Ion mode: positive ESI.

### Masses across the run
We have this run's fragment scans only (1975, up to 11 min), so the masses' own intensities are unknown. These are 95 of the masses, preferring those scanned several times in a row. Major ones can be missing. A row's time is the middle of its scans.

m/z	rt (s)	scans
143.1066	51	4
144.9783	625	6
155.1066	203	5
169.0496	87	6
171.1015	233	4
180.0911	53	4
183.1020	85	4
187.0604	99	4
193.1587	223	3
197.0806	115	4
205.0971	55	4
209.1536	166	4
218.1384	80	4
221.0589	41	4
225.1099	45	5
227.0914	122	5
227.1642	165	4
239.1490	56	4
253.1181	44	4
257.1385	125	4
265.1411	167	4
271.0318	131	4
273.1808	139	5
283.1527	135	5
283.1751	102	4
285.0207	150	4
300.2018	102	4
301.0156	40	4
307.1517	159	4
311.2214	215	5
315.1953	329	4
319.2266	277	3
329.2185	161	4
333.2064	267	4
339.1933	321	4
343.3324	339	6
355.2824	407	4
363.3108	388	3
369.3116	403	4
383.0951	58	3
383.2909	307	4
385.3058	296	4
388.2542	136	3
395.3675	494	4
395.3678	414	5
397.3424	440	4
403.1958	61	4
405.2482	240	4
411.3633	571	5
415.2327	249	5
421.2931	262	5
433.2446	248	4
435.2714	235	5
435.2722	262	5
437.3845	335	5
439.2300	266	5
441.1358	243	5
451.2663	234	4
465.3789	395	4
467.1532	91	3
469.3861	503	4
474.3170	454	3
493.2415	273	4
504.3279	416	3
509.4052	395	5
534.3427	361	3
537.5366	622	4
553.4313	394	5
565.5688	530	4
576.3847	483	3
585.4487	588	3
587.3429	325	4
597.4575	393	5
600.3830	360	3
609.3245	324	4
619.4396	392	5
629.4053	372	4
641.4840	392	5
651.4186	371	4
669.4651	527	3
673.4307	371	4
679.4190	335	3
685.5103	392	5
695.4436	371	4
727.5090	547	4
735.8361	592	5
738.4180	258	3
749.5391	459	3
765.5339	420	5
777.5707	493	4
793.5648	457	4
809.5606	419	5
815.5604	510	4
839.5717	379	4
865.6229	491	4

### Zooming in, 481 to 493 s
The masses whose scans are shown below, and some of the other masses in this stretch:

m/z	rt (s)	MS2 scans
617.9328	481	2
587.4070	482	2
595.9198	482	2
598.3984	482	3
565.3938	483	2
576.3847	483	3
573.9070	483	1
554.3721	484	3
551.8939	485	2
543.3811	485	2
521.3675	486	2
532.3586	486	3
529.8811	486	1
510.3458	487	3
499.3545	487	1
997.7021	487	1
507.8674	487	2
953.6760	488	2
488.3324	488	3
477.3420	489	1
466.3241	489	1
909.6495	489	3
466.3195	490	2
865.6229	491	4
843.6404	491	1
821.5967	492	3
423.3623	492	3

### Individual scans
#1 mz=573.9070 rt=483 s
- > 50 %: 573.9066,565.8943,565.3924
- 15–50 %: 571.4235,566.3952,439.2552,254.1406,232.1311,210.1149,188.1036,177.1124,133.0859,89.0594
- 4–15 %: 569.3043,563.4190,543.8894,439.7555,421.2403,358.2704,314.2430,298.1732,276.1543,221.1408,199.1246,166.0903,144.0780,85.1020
Low-mass fragments fit 133.0859 C6H13O3+, 89.0594 C4H9O2+. Commonly read as 133.0859 (polyethylene glycol unit), 89.0594 (polyethylene glycol unit), though other structures fit. No formula scored well. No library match.

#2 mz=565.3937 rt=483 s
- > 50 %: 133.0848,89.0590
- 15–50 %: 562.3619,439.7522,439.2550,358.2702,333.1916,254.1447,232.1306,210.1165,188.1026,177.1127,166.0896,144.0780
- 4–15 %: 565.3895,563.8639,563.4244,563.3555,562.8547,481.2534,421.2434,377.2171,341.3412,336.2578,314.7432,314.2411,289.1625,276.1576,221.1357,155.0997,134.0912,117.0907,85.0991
Low-mass fragments fit 117.0907 C6H13O2+, 89.0590 C4H9O2+. Commonly read as 89.0590 (polyethylene glycol unit), though other structures fit. No formula scored well. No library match.

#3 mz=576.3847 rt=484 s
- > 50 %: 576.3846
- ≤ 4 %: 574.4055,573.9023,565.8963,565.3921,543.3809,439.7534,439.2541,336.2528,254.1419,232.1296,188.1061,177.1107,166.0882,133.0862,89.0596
Low-mass fragments fit 133.0862 C6H13O3+, 89.0596 C4H9O2+. Commonly read as 133.0862 (polyethylene glycol unit), 89.0596 (polyethylene glycol unit), though other structures fit. No formula scored well. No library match.

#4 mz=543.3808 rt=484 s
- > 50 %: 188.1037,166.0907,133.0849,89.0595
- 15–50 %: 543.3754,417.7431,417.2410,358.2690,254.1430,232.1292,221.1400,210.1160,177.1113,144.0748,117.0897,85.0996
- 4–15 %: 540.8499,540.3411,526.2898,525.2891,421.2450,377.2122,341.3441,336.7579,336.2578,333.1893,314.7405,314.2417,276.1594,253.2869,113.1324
Low-mass fragments fit 113.1324 C8H17+, 89.0595 C4H9O2+. Commonly read as 89.0595 (polyethylene glycol unit), though other structures fit. No formula scored well. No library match.

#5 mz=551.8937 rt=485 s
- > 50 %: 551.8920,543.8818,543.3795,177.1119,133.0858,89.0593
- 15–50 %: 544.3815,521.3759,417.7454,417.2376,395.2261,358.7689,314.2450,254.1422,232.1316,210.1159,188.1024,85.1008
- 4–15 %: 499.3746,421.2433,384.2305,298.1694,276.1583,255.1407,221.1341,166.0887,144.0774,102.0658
Low-mass fragments fit 133.0858 C6H13O3+, 102.0658 C3H8N3O+, 89.0593 C4H9O2+, 85.1008 C6H13+. Commonly read as 133.0858 (polyethylene glycol unit), 89.0593 (polyethylene glycol unit), though other structures fit. No formula scored well. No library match.

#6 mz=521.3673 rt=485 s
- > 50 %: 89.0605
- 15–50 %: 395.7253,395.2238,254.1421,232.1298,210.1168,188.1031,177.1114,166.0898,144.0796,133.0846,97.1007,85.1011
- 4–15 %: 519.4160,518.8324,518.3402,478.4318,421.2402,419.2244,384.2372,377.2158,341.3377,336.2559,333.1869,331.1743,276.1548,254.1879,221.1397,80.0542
Low-mass fragments fit 97.1007 C7H13+, 85.1011 C6H13+. No formula scored well. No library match.

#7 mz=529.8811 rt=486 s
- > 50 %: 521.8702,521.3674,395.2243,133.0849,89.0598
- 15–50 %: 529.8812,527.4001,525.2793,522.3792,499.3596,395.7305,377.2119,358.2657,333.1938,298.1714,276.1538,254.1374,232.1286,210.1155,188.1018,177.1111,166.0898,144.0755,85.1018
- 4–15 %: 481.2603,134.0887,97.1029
Low-mass fragments fit 89.0598 C4H9O2+, 85.1018 C6H13+. Commonly read as 89.0598 (polyethylene glycol unit), though other structures fit. No formula scored well. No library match.

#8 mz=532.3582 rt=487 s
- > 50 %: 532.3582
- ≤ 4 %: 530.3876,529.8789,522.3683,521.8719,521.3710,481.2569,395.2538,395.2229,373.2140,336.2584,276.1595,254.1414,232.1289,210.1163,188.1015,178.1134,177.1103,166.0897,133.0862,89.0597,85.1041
Low-mass fragments fit 133.0862 C6H13O3+, 89.0597 C4H9O2+. Commonly read as 133.0862 (polyethylene glycol unit), 89.0597 (polyethylene glycol unit), though other structures fit. No formula scored well. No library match.

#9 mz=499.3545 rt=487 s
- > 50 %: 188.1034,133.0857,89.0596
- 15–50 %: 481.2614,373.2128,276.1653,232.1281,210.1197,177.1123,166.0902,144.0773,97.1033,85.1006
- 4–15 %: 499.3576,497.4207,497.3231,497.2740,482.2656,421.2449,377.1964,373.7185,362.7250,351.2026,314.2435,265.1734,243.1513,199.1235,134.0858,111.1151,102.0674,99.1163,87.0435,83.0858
Low-mass fragments fit 133.0857 C6H13O3+, 99.1163 C7H15+, 89.0596 C4H9O2+, 87.0435 C4H7O2+, 85.1006 C6H13+, 83.0858 C6H11+. Commonly read as 133.0857 (polyethylene glycol unit), 89.0596 (polyethylene glycol unit), though other structures fit. No formula scored well. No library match.

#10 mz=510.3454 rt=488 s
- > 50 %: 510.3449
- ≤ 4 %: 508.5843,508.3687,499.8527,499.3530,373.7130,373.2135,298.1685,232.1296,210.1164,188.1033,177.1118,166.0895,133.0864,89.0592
Best ion formula, uncertain: C25H54NO5P2+. A better scan would help confirm this.

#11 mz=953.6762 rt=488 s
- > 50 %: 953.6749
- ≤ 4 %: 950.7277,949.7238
Best ion formula, uncertain: C48H98NaO16+. This ion alone may not settle the call.

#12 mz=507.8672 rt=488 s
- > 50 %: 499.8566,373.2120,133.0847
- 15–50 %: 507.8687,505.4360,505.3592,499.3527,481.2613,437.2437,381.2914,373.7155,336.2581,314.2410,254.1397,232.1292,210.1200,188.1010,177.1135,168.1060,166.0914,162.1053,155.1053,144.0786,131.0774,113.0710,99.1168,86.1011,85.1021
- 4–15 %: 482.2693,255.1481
Low-mass fragments fit 113.0710 C5H9N2O+, 99.1168 C7H15+. No formula scored well. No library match.

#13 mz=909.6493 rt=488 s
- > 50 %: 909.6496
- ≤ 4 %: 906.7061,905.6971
Best ion formula, uncertain: C46H94NaO15+. This ion alone may not settle the call.

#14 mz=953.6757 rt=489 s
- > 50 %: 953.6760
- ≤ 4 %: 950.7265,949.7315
Composition C48H98NaO16+; not identified further. This ion alone may not settle the call.

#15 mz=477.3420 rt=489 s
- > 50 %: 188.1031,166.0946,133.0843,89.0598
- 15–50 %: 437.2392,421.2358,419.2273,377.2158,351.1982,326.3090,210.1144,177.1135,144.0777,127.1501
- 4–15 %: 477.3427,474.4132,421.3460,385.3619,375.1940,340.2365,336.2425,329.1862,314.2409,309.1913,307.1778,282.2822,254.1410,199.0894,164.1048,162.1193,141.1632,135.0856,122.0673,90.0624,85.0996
Low-mass fragments fit 141.1632 C10H21+, 89.0598 C4H9O2+. Commonly read as 89.0598 (polyethylene glycol unit), though other structures fit. No formula scored well. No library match.

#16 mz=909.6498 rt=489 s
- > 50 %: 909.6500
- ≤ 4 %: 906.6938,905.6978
Best ion formula, uncertain: C46H94NaO15+. This ion alone may not settle the call.

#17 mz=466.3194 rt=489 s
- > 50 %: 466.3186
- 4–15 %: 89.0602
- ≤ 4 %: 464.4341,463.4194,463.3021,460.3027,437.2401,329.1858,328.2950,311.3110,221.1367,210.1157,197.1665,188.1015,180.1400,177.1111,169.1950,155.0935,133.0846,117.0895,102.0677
Low-mass fragments fit 169.1950 C12H25+, 89.0602 C4H9O2+. Commonly read as 89.0602 (polyethylene glycol unit), though other structures fit. No formula scored well. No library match.

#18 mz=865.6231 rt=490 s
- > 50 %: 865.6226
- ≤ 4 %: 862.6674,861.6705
Best ion formula, uncertain: C44H90NaO14+. This ion alone may not settle the call.

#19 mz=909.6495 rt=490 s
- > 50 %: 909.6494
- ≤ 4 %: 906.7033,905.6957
Best ion formula, uncertain: C46H94NaO15+. This ion alone may not settle the call.

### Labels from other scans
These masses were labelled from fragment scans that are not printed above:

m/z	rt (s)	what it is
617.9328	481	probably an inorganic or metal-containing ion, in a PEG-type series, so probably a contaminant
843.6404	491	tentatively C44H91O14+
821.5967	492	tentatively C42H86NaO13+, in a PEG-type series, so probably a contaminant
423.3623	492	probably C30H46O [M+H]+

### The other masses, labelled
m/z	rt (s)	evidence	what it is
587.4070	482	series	probably a PEG-type polymer or detergent, one of a series 44.026 Da apart in neutral mass
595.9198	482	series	probably a PEG-type polymer or detergent, one of a series 44.026 Da apart in neutral mass
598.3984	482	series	probably a PEG-type polymer or detergent, one of a series 44.026 Da apart in neutral mass
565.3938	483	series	probably a PEG-type polymer or detergent, one of a series 44.026 Da apart in neutral mass
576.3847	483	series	probably a PEG-type polymer or detergent, one of a series 44.026 Da apart in neutral mass
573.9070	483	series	probably a PEG-type polymer or detergent, one of a series 44.026 Da apart in neutral mass
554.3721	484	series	probably a PEG-type polymer or detergent, one of a series 44.026 Da apart in neutral mass
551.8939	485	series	probably a PEG-type polymer or detergent, one of a series 44.026 Da apart in neutral mass
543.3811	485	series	probably a PEG-type polymer or detergent, one of a series 44.026 Da apart in neutral mass
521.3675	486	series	probably a PEG-type polymer or detergent, one of a series 44.026 Da apart in neutral mass
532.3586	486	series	probably a PEG-type polymer or detergent, one of a series 44.026 Da apart in neutral mass
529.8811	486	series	probably a PEG-type polymer or detergent, one of a series 44.026 Da apart in neutral mass
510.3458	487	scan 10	tentatively C25H54NO5P2+, in a PEG-type series, so probably a contaminant
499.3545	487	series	probably a PEG-type polymer or detergent, one of a series 44.026 Da apart in neutral mass
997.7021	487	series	probably a PEG-type polymer or detergent, one of a series 44.026 Da apart in neutral mass
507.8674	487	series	probably a PEG-type polymer or detergent, one of a series 44.026 Da apart in neutral mass
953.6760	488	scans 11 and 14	tentatively C48H98NaO16+, in a PEG-type series, so probably a contaminant
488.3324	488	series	probably a PEG-type polymer or detergent, one of a series 44.026 Da apart in neutral mass
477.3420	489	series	probably a PEG-type polymer or detergent, one of a series 44.026 Da apart in neutral mass
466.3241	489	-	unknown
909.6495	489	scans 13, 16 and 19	tentatively C46H94NaO15+, in a PEG-type series, so probably a contaminant
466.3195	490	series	probably a PEG-type polymer or detergent, one of a series 44.026 Da apart in neutral mass
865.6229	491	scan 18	tentatively C44H90NaO14+, in a PEG-type series, so probably a contaminant